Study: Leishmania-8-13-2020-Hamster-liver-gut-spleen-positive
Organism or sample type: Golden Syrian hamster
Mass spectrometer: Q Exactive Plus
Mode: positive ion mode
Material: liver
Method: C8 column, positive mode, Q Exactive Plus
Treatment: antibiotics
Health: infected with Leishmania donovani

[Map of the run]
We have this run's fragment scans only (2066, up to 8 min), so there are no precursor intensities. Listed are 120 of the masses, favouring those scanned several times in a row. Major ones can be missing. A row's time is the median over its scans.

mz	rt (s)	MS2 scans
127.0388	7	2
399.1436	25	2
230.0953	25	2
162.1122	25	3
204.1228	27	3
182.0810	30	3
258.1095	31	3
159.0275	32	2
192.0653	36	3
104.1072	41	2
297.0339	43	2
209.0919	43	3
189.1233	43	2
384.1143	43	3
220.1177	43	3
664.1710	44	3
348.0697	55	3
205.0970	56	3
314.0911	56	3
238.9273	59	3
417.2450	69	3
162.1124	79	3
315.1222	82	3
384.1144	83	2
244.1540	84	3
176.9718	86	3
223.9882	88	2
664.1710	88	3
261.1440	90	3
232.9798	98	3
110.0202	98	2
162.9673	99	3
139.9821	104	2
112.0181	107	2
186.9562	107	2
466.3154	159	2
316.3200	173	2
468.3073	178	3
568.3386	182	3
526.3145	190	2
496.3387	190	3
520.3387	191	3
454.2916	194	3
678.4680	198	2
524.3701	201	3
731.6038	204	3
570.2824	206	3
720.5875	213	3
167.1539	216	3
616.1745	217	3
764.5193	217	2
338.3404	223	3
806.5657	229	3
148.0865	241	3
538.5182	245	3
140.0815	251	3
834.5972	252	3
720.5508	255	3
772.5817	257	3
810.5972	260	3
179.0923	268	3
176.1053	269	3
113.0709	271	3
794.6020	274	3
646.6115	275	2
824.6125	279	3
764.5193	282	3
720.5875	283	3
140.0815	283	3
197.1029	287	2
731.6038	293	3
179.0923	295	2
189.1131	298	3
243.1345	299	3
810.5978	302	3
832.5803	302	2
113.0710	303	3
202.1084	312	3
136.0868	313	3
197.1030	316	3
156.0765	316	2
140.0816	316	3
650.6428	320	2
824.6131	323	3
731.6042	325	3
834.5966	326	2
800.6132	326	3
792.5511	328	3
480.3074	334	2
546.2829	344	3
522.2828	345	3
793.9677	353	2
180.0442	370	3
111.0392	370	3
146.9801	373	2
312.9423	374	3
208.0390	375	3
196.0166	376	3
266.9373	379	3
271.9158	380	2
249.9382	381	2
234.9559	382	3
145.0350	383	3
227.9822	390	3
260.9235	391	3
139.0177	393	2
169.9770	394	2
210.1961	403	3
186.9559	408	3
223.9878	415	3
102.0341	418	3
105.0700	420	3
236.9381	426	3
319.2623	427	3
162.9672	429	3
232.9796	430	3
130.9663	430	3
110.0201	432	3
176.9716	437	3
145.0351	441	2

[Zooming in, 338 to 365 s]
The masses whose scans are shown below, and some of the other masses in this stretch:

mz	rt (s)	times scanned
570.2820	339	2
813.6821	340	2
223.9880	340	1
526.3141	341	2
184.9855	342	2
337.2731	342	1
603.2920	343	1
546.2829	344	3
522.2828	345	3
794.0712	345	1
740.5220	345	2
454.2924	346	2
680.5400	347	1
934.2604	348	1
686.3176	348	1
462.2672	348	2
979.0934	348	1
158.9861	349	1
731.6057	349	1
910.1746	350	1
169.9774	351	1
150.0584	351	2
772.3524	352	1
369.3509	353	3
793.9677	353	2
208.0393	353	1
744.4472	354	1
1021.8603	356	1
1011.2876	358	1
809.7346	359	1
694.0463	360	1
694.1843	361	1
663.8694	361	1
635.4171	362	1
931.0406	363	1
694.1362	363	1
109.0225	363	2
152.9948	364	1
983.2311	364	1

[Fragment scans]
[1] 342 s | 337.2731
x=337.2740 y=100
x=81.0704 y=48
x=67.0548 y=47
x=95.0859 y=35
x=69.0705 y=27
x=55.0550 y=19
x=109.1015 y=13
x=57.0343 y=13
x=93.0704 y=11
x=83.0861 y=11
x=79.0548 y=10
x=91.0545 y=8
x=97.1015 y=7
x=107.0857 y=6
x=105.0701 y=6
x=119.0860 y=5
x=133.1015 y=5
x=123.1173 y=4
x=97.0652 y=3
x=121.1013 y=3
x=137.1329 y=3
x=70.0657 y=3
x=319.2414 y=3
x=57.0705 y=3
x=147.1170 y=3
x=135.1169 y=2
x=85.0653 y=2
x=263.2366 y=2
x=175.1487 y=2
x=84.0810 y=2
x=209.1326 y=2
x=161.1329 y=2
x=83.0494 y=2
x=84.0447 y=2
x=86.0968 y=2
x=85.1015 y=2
The ion is C21H37O3+.
Annotated peaks: 337.2740: C21H37O3+ (precursor); 263.2366: C18H31O+ loss of C3H6O2; 175.1487: C13H19+ loss of C8H18O3; 147.1170: C11H15+ loss of C10H22O3; 137.1329: C10H17+; 135.1169: C10H15+; 133.1015: C10H13+; 123.1173: C9H15+; 121.1013: C9H13+; 119.0860: C9H11+; 109.1015: C8H13+; 107.0857: C8H11+; 105.0701: C8H9+; 97.1015: C7H13+; 97.0652: C6H9O+; 95.0859: C7H11+; 93.0704: C7H9+; 91.0545: C7H7+; 85.0653: C5H9O+; 83.0861: C6H11+; 81.0704: C6H9+; 79.0548: C6H7+; 69.0705: C5H9+; 67.0548: C5H7+; 57.0705: C4H9+; 57.0343: C3H5O+; 55.0550: C4H7+

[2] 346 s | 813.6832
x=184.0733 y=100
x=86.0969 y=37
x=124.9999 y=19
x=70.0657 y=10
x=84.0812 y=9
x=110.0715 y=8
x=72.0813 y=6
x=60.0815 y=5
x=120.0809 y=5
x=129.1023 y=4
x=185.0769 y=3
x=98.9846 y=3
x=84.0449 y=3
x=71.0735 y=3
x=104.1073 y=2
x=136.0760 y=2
Lipid: SM 42:2;O2 (C47H93N2O6P, [M+H]+).
Annotated peaks: 184.0733: C5H15NO4P+; 124.9999: C2H6O4P+; 120.0809: C8H10N+; 86.0969: C5H12N+; 84.0812: C5H10N+; 72.0813: C4H10N+; 70.0657: C4H8N+; 60.0815: C3H10N+

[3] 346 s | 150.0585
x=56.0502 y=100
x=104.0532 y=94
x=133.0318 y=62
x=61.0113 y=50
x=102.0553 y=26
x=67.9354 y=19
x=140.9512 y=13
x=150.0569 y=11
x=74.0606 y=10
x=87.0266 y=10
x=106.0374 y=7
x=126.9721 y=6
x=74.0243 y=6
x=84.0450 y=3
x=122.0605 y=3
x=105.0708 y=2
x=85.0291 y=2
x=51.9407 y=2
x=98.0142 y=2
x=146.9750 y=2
C5H11NO2S, seen as [M+H]+. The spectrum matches Methionine, CSCCC(N)C(=O)O (MSI level 2). Compound class: Carboxylic acids and derivatives.
Annotated peaks: 133.0318: C5H9O2S+ loss of NH3; 104.0532: C4H10NS+ loss of CH2O2; 102.0553: C4H8NO2+ loss of CH4S; 87.0266: C4H7S+ loss of CH5NO2; 85.0291: C4H5O2+; 84.0450: C4H6NO+; 74.0606: C3H8NO+ loss of C2H4OS; 74.0243: C2H4NO2+ loss of C3H8S; 61.0113: C2H5S+ loss of C3H7NO2; 56.0502: C3H6N+ loss of C2H6O2S

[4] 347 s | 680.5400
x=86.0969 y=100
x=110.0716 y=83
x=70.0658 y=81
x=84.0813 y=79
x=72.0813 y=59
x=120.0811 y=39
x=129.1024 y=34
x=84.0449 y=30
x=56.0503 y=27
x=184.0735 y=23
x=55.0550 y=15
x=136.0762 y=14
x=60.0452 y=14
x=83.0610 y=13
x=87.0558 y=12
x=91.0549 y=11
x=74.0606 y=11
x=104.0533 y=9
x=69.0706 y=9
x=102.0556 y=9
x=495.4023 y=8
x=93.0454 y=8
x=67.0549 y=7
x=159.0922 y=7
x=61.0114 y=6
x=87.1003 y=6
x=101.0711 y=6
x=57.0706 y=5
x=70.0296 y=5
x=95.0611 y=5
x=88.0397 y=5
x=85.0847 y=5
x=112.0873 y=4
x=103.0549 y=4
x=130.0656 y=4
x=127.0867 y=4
Formula candidates: C35H74N3O9+ 0.55. If C35H74N3O9+: fragment formulas: 495.4023 C25H55N2O7+, 159.0922 C10H11N2+, 136.0762 C8H10NO+, 130.0656 C9H8N+, 129.1024 C6H13N2O+, 127.0867 C6H11N2O+, 120.0811 C8H10N+, 112.0873 C5H10N3+, 110.0716 C5H8N3+, 103.0549 C8H7+, 102.0556 C4H8NO2+, 101.0711 C4H9N2O+, 95.0611 C5H7N2+, 93.0454 C5H5N2+, 91.0549 C7H7+, 88.0397 C3H6NO2+, 87.0558 C3H7N2O+, 86.0969 C5H12N+, 84.0813 C5H10N+, 84.0449 C4H6NO+, 83.0610 C4H7N2+, 74.0606 C3H8NO+, 72.0813 C4H10N+, 70.0658 C4H8N+, 70.0296 C3H4NO+, 69.0706 C5H9+, 67.0549 C5H7+, 60.0452 C2H6NO+, 57.0706 C4H9+, 56.0503 C3H6N+, 55.0550 C4H7+. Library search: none.

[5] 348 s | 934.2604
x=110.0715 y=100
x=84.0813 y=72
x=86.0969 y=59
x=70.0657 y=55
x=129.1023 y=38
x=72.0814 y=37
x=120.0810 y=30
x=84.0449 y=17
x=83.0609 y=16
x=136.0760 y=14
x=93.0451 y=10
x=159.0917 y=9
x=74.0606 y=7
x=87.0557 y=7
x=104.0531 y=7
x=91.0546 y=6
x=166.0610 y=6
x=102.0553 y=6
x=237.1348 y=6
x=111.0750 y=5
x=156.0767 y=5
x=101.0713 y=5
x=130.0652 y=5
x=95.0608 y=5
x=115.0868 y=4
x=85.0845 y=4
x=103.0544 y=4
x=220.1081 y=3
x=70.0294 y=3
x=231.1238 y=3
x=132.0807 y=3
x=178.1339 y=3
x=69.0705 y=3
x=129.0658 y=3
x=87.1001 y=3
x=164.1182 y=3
Low-mass fragments fit 159.0917 C10H11N2+, 156.0767 C6H10N3O2+, 136.0760 C8H10NO+, 130.0652 C9H8N+, 120.0810 C8H10N+, 110.0715 C5H8N3+, 102.0553 C4H8NO2+, 101.0713 C4H9N2O+, 93.0451 C5H5N2+, 91.0546 C7H7+, 87.0557 C3H7N2O+, 86.0969 C5H12N+, 84.0813 C5H10N+, 84.0449 C4H6NO+, 83.0609 C4H7N2+, 74.0606 C3H8NO+, 72.0814 C4H10N+, 70.0657 C4H8N+. Formula: undetermined. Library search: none.

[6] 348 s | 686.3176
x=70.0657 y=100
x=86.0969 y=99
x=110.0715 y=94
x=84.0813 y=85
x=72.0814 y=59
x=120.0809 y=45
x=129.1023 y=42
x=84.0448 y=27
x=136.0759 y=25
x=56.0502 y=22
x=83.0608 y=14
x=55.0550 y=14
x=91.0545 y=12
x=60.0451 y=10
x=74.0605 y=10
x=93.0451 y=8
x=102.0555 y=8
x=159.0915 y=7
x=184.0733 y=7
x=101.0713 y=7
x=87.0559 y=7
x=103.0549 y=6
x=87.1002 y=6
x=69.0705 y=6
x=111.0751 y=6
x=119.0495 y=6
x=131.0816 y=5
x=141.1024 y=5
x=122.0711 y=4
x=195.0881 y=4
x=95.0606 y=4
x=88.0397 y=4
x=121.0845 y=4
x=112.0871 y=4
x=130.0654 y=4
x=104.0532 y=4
Low-mass fragments fit 159.0915 C10H11N2+, 131.0816 C5H11N2O2+, 120.0809 C8H10N+, 110.0715 C5H8N3+, 103.0549 C8H7+, 102.0555 C4H8NO2+, 101.0713 C4H9N2O+, 93.0451 C5H5N2+, 91.0545 C7H7+, 87.0559 C3H7N2O+, 86.0969 C5H12N+, 84.0813 C5H10N+, 84.0448 C4H6NO+, 83.0608 C4H7N2+, 74.0605 C3H8NO+, 72.0814 C4H10N+, 70.0657 C4H8N+, 69.0705 C5H9+, 60.0451 C2H6NO+, 56.0502 C3H6N+, 55.0550 C4H7+. Formula: undetermined. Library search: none.

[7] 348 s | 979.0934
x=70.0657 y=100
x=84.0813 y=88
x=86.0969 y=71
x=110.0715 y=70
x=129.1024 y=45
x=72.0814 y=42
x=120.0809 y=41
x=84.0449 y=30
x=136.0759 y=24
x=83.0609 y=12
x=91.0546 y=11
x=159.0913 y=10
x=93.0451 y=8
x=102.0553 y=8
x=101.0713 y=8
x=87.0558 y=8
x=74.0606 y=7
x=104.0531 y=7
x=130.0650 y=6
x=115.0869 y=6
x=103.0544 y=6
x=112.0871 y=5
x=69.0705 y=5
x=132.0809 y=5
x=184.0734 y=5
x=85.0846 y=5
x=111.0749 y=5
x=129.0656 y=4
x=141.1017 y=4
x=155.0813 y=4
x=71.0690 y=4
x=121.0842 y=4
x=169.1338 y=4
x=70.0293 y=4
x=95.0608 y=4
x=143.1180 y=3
Low-mass fragments fit 159.0913 C10H11N2+, 132.0809 C9H10N+, 130.0650 C9H8N+, 120.0809 C8H10N+, 115.0869 C5H11N2O+, 112.0871 C5H10N3+, 110.0715 C5H8N3+, 103.0544 C8H7+, 102.0553 C4H8NO2+, 101.0713 C4H9N2O+, 93.0451 C5H5N2+, 91.0546 C7H7+, 87.0558 C3H7N2O+, 86.0969 C5H12N+, 84.0813 C5H10N+, 84.0449 C4H6NO+, 83.0609 C4H7N2+, 74.0606 C3H8NO+, 72.0814 C4H10N+, 70.0657 C4H8N+, 69.0705 C5H9+. Formula: undetermined. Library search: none.

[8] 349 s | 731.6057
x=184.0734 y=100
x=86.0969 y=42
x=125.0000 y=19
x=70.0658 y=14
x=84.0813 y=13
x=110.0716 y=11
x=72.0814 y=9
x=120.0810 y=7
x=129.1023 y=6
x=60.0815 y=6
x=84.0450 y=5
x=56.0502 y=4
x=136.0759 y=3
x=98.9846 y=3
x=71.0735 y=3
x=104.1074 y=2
Lipid: SM 36:1;O2 (C41H83N2O6P, [M+H]+).
Annotated peaks: 184.0734: C5H15NO4P+; 129.1023: C6H13N2O+; 125.0000: C2H6O4P+; 120.0810: C8H10N+; 86.0969: C5H12N+; 84.0813: C5H10N+; 84.0450: C4H6NO+; 72.0814: C4H10N+; 70.0658: C4H8N+; 60.0815: C3H10N+

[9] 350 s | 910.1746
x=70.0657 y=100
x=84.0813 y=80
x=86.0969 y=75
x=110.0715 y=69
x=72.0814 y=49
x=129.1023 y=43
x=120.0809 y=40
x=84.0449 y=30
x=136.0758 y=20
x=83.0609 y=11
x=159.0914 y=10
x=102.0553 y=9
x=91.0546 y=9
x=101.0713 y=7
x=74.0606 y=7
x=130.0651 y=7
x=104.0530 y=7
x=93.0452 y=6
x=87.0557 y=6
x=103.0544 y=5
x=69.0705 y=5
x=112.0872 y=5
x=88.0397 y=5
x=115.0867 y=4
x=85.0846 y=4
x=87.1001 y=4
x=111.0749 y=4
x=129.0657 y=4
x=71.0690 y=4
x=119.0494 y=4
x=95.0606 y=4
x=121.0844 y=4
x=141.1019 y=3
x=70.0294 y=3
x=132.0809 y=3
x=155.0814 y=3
Low-mass fragments fit 159.0914 C10H11N2+, 130.0651 C9H8N+, 120.0809 C8H10N+, 110.0715 C5H8N3+, 103.0544 C8H7+, 102.0553 C4H8NO2+, 101.0713 C4H9N2O+, 93.0452 C5H5N2+, 91.0546 C7H7+, 87.0557 C3H7N2O+, 86.0969 C5H12N+, 84.0813 C5H10N+, 84.0449 C4H6NO+, 83.0609 C4H7N2+, 74.0606 C3H8NO+, 72.0814 C4H10N+, 70.0657 C4H8N+, 69.0705 C5H9+. Formula: undetermined. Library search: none.

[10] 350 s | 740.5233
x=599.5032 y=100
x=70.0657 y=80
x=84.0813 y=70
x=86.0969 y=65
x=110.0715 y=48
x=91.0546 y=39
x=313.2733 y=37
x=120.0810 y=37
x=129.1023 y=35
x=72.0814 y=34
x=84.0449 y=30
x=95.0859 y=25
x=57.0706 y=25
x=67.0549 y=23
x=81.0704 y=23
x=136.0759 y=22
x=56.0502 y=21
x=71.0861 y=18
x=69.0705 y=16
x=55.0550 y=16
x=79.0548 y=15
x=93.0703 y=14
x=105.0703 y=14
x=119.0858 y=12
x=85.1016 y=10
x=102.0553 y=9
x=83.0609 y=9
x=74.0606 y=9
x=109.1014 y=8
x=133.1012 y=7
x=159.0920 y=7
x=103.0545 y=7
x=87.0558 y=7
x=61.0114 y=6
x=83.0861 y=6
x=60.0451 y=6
Fragments are those of a phosphatidylethanolamine. Mass fits PE 36:4, C41H74NO8P, as [M+H]+.
Annotated peaks: 599.5032: C39H67O4+ loss of C2H8NO4P; 313.2733: C19H37O3+; 136.0759: C8H10NO+; 133.1012: C10H13+; 120.0810: C8H10N+; 119.0858: C9H11+; 109.1014: C8H13+; 105.0703: C8H9+; 103.0545: C8H7+; 102.0553: C4H8NO2+; 95.0859: C7H11+; 93.0703: C7H9+; 91.0546: C7H7+; 85.1016: C6H13+; 84.0813: C5H10N+; 84.0449: C4H6NO+; 83.0861: C6H11+; 81.0704: C6H9+; 79.0548: C6H7+; 74.0606: C3H8NO+; 72.0814: C4H10N+; 71.0861: C5H11+; 70.0657: C4H8N+; 69.0705: C5H9+; 67.0549: C5H7+; 60.0451: C2H6NO+; 57.0706: C4H9+; 56.0502: C3H6N+; 55.0550: C4H7+

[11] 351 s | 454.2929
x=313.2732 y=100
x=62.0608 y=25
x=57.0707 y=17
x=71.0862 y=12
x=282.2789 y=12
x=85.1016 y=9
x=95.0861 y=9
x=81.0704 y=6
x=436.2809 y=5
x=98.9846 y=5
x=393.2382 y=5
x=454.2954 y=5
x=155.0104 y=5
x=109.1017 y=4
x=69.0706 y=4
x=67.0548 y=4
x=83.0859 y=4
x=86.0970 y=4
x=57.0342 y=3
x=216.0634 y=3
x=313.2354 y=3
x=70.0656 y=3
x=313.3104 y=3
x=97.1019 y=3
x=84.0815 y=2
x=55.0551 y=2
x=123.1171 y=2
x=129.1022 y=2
Level 3: LPE 16:0 | C21H44NO7P | [M+H]+.
Annotated peaks: 454.2954: C21H45NO7P+ (precursor); 313.2732: C19H37O3+ loss of C2H8NO4P; 282.2789: C18H36NO+ loss of C3H9O6P; 155.0104: C3H8O5P+; 109.1017: C8H13+; 98.9846: H4O4P+; 95.0861: C7H11+; 85.1016: C6H13+; 81.0704: C6H9+; 71.0862: C5H11+; 69.0706: C5H9+; 62.0608: C2H8NO+; 57.0707: C4H9+

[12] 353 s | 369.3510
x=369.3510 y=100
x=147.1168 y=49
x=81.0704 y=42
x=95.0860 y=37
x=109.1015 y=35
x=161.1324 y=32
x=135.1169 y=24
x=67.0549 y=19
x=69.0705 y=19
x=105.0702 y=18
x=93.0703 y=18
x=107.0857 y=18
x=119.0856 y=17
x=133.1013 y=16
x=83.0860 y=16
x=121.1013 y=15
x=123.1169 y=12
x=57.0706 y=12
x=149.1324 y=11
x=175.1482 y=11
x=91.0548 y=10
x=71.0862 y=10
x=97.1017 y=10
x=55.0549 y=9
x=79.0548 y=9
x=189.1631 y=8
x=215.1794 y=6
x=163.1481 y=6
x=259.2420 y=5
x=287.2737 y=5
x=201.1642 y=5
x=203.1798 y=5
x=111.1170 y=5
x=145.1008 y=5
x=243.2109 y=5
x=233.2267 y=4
The ion is C27H45+. Likely class: Steroids and steroid derivatives.
Annotated peaks: 369.3510: C27H45+ (precursor); 287.2737: C21H35+ loss of C6H10; 259.2420: C19H31+ loss of C8H14; 243.2109: C18H27+ loss of C9H18; 233.2267: C17H29+ loss of C10H16; 215.1794: C16H23+ loss of C11H22; 203.1798: C15H23+ loss of C12H22; 201.1642: C15H21+ loss of C12H24; 175.1482: C13H19+ loss of C14H26; 163.1481: C12H19+; 161.1324: C12H17+; 149.1324: C11H17+; 147.1168: C11H15+; 145.1008: C11H13+; 135.1169: C10H15+; 133.1013: C10H13+; 123.1169: C9H15+; 121.1013: C9H13+; 119.0856: C9H11+; 111.1170: C8H15+; 109.1015: C8H13+; 107.0857: C8H11+; 105.0702: C8H9+; 97.1017: C7H13+; 95.0860: C7H11+; 93.0703: C7H9+; 91.0548: C7H7+; 83.0860: C6H11+; 81.0704: C6H9+; 79.0548: C6H7+; 71.0862: C5H11+; 69.0705: C5H9+; 67.0549: C5H7+; 57.0706: C4H9+; 55.0549: C4H7+

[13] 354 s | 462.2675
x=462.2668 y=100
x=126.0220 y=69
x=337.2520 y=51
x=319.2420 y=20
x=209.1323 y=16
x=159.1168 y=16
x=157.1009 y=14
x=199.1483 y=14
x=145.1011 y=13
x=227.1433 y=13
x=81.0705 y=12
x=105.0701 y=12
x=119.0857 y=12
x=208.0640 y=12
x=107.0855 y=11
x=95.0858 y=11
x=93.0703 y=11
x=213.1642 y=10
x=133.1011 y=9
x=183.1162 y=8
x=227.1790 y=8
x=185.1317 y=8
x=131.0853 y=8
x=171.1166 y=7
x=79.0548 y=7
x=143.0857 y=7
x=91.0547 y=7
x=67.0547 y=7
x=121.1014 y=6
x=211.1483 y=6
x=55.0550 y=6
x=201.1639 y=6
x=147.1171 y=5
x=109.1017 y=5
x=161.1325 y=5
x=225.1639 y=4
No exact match. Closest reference: Taurocholic acid, CC(CCC(=O)NCCS(=O)(=O)O)C1CCC2C3C(O)CC4CC(O)CCC4(C)C3CC(O)C12C ([M+H-2H2O]+ 480.2778), shifted by -18.0106 (-H2O). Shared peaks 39, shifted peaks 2. Ion formula C26H40NO4S+. The formula is firmer than the structure.
Annotated peaks: 462.2668: C26H40NO4S+ (precursor); 337.2520: C24H33O+ loss of C2H7NO3S; 319.2420: C24H31+; 227.1790: C17H23+; 225.1639: C17H21+; 213.1642: C16H21+; 211.1483: C16H19+; 209.1323: C16H17+; 208.0640: C7H14NO4S+; 201.1639: C15H21+; 199.1483: C15H19+; 171.1166: C13H15+; 161.1325: C12H17+; 159.1168: C12H15+; 157.1009: C12H13+; 147.1171: C11H15+; 145.1011: C11H13+; 143.0857: C11H11+; 133.1011: C10H13+; 131.0853: C10H11+; 126.0220: C2H8NO3S+; 121.1014: C9H13+; 119.0857: C9H11+; 109.1017: C8H13+; 107.0855: C8H11+; 105.0701: C8H9+; 95.0858: C7H11+; 93.0703: C7H9+; 91.0547: C7H7+; 81.0705: C6H9+; 79.0548: C6H7+; 67.0547: C5H7+; 55.0550: C4H7+

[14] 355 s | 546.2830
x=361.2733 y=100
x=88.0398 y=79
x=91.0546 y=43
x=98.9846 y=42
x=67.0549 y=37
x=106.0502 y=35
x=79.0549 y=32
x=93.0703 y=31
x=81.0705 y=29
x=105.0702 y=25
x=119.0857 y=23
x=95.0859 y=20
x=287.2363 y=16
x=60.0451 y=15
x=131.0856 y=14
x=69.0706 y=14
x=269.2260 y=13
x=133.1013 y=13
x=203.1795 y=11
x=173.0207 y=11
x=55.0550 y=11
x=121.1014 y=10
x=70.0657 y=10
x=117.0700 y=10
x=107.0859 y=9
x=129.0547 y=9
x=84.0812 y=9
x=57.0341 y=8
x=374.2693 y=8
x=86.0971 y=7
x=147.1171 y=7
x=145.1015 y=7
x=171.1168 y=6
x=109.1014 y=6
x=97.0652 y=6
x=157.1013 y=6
[M+H]+ of LPS 20:4, C26H44NO9P.
Annotated peaks: 374.2693: C23H36NO3+ loss of C3H9O6P; 361.2733: C23H37O3+ loss of C3H8NO6P; 287.2363: C20H31O+; 269.2260: C20H29+; 203.1795: C15H23+; 173.0207: C3H10O6P+; 171.1168: C13H15+; 157.1013: C12H13+; 147.1171: C11H15+; 145.1015: C11H13+; 133.1013: C10H13+; 131.0856: C10H11+; 129.0547: C6H9O3+; 121.1014: C9H13+; 119.0857: C9H11+; 117.0700: C9H9+; 109.1014: C8H13+; 107.0859: C8H11+; 106.0502: C3H8NO3+; 105.0702: C8H9+; 98.9846: H4O4P+; 97.0652: C6H9O+; 95.0859: C7H11+; 93.0703: C7H9+; 91.0546: C7H7+; 88.0398: C3H6NO2+; 86.0971: C5H12N+; 84.0812: C5H10N+; 81.0705: C6H9+; 79.0549: C6H7+; 70.0657: C4H8N+; 69.0706: C5H9+; 67.0549: C5H7+; 60.0451: C2H6NO+; 57.0341: C3H5O+; 55.0550: C4H7+

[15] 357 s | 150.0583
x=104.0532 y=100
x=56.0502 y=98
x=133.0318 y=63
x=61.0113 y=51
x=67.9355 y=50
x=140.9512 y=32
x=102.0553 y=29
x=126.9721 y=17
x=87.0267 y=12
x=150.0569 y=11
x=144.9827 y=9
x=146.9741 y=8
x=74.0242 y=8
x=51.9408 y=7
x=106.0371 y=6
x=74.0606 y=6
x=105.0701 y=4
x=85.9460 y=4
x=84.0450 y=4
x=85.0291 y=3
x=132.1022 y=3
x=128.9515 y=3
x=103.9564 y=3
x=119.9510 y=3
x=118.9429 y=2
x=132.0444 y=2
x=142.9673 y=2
Level 3: C5H11NO2S | [M+H]+ | Methionine or isomer | CSCCC(N)C(=O)O. Compound class: Organic acids and derivatives > Carboxylic acids and derivatives.
Annotated peaks: 133.0318: C5H9O2S+ loss of NH3; 104.0532: C4H10NS+ loss of CH2O2; 102.0553: C4H8NO2+ loss of CH4S; 87.0267: C4H7S+ loss of CH5NO2; 85.0291: C4H5O2+; 84.0450: C4H6NO+; 74.0606: C3H8NO+ loss of C2H4OS; 74.0242: C2H4NO2+ loss of C3H8S; 61.0113: C2H5S+ loss of C3H7NO2; 56.0502: C3H6N+ loss of C2H6O2S

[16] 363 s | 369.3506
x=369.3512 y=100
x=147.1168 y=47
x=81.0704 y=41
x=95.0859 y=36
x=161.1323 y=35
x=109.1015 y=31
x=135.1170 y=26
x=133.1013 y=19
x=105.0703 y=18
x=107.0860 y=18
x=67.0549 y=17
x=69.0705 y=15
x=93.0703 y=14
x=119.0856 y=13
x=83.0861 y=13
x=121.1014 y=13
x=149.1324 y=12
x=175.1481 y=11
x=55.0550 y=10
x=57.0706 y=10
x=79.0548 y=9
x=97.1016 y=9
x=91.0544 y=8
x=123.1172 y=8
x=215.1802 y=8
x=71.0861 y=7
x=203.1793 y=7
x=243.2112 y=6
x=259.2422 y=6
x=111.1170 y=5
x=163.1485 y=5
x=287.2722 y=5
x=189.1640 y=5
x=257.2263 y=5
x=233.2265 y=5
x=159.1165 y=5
The ion is C27H45+. Likely class: Steroids and steroid derivatives.
Annotated peaks: 369.3512: C27H45+ (precursor); 259.2422: C19H31+ loss of C8H14; 257.2263: C19H29+ loss of C8H16; 243.2112: C18H27+ loss of C9H18; 233.2265: C17H29+ loss of C10H16; 215.1802: C16H23+ loss of C11H22; 203.1793: C15H23+ loss of C12H22; 189.1640: C14H21+ loss of C13H24; 175.1481: C13H19+ loss of C14H26; 163.1485: C12H19+; 161.1323: C12H17+; 159.1165: C12H15+; 149.1324: C11H17+; 147.1168: C11H15+; 135.1170: C10H15+; 133.1013: C10H13+; 123.1172: C9H15+; 121.1014: C9H13+; 119.0856: C9H11+; 111.1170: C8H15+; 109.1015: C8H13+; 107.0860: C8H11+; 105.0703: C8H9+; 97.1016: C7H13+; 95.0859: C7H11+; 93.0703: C7H9+; 91.0544: C7H7+; 83.0861: C6H11+; 81.0704: C6H9+; 79.0548: C6H7+; 71.0861: C5H11+; 69.0705: C5H9+; 67.0549: C5H7+; 57.0706: C4H9+; 55.0550: C4H7+

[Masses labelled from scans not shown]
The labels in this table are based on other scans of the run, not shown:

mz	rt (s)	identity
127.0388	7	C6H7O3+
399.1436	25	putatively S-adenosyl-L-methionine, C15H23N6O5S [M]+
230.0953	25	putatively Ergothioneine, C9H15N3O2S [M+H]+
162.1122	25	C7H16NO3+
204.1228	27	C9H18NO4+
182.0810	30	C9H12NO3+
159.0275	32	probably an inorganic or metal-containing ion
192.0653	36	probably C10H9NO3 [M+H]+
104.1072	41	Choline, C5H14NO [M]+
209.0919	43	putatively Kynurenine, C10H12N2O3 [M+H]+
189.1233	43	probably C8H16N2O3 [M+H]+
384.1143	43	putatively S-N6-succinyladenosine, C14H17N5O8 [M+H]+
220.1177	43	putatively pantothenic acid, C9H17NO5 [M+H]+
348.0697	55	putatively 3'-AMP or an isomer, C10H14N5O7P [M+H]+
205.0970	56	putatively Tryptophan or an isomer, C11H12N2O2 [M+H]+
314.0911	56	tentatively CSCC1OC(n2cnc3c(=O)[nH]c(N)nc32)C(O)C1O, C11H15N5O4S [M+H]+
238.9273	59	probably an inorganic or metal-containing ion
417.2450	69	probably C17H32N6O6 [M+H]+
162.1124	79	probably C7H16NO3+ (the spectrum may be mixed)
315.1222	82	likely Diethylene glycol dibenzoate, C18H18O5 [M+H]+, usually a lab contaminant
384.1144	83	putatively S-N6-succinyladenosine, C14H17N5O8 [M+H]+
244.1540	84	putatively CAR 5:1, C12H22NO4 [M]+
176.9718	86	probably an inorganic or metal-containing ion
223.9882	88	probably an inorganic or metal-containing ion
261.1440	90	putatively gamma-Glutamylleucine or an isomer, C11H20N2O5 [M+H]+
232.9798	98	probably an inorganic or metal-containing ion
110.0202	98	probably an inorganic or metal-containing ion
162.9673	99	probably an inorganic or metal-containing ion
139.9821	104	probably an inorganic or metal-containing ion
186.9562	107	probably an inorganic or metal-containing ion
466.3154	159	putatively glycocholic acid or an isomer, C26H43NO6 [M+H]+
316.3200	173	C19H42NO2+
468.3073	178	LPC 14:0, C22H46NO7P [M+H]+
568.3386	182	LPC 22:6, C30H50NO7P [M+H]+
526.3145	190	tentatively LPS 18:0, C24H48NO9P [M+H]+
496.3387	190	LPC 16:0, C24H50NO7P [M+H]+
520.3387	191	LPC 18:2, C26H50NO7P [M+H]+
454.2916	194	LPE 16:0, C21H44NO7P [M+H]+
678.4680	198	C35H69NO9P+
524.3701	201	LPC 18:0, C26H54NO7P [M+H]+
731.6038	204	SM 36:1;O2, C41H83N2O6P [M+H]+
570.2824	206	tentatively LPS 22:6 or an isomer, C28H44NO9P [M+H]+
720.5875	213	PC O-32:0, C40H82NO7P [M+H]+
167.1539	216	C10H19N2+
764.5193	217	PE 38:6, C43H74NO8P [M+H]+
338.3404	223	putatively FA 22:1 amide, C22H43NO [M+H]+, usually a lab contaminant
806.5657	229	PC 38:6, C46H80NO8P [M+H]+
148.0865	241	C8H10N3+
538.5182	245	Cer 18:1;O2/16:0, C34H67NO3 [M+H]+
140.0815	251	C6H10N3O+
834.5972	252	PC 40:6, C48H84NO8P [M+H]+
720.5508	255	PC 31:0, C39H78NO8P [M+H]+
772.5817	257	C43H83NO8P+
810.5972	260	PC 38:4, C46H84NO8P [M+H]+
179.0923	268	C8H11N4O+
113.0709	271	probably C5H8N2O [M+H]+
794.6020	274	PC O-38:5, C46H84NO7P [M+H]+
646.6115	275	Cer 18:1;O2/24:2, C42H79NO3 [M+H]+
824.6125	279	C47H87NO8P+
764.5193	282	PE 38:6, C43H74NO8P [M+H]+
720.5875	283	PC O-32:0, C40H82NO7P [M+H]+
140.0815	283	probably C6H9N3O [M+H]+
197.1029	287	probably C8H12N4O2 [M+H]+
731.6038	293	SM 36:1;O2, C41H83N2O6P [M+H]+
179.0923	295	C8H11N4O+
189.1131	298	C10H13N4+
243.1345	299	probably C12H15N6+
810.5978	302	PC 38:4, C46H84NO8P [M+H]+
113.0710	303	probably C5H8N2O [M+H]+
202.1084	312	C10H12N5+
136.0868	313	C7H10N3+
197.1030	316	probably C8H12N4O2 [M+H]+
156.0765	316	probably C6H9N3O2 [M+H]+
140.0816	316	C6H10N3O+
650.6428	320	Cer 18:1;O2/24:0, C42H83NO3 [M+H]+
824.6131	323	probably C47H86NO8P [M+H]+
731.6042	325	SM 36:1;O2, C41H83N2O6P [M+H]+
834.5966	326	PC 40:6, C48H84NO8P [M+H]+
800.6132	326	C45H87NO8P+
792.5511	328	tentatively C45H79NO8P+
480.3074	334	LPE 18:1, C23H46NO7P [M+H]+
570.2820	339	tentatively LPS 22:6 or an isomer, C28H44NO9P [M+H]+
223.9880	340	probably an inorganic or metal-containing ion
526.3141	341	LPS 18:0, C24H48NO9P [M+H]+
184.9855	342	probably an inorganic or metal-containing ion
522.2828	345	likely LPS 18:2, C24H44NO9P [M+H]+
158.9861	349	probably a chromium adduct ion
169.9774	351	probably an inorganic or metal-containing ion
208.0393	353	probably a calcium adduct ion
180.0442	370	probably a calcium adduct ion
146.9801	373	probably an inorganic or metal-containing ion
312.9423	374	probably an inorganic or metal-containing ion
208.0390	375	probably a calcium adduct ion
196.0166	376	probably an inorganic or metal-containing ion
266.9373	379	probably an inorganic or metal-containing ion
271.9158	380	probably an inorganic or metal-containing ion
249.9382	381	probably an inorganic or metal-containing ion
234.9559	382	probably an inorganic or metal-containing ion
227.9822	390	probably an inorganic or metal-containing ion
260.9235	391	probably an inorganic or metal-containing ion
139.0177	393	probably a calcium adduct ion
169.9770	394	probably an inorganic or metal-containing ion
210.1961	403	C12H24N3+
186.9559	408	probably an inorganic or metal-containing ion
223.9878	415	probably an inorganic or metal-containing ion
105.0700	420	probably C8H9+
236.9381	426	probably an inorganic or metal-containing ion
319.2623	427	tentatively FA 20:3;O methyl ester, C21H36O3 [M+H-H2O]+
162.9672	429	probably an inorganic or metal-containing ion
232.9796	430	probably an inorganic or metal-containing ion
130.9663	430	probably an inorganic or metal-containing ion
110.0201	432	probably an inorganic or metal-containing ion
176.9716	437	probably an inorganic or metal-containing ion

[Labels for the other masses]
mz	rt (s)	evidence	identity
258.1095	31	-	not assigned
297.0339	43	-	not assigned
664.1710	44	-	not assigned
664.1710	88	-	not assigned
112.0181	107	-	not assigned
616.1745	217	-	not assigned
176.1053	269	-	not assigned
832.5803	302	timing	probably [M+Na]+ of the molecule that gives 810.5978 (PC 38:4)
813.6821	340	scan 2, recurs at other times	SM 42:2;O2, C47H93N2O6P [M+H]+ (perhaps background, or a peak's tail)
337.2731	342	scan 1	C21H37O3+
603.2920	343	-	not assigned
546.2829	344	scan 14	LPS 20:4, C26H44NO9P [M+H]+
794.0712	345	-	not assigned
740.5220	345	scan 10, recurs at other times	PE 36:4, C41H74NO8P [M+H]+ (perhaps background, or a peak's tail)
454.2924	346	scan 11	LPE 16:0, C21H44NO7P [M+H]+
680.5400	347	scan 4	not assigned
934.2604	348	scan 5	not assigned
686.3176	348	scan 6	not assigned
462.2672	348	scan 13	C26H40NO4S+
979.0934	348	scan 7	not assigned
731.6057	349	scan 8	SM 36:1;O2, C41H83N2O6P [M+H]+
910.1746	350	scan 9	not assigned
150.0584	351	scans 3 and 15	putatively Methionine, C5H11NO2S [M+H]+
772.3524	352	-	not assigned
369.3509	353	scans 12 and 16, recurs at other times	C27H45+ (perhaps background, or a peak's tail)
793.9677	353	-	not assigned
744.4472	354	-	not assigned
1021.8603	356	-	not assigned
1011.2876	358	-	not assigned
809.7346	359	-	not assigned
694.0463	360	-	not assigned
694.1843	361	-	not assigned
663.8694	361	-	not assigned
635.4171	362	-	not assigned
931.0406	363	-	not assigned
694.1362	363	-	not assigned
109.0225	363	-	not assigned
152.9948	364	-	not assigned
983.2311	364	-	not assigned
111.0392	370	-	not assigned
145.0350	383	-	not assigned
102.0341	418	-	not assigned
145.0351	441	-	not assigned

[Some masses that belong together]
- At 302 s, 2 masses probably come from one molecule, PC 38:4 (C46H84NO8P): 810.5978 [M+H]+ and 832.5803 [M+Na]+.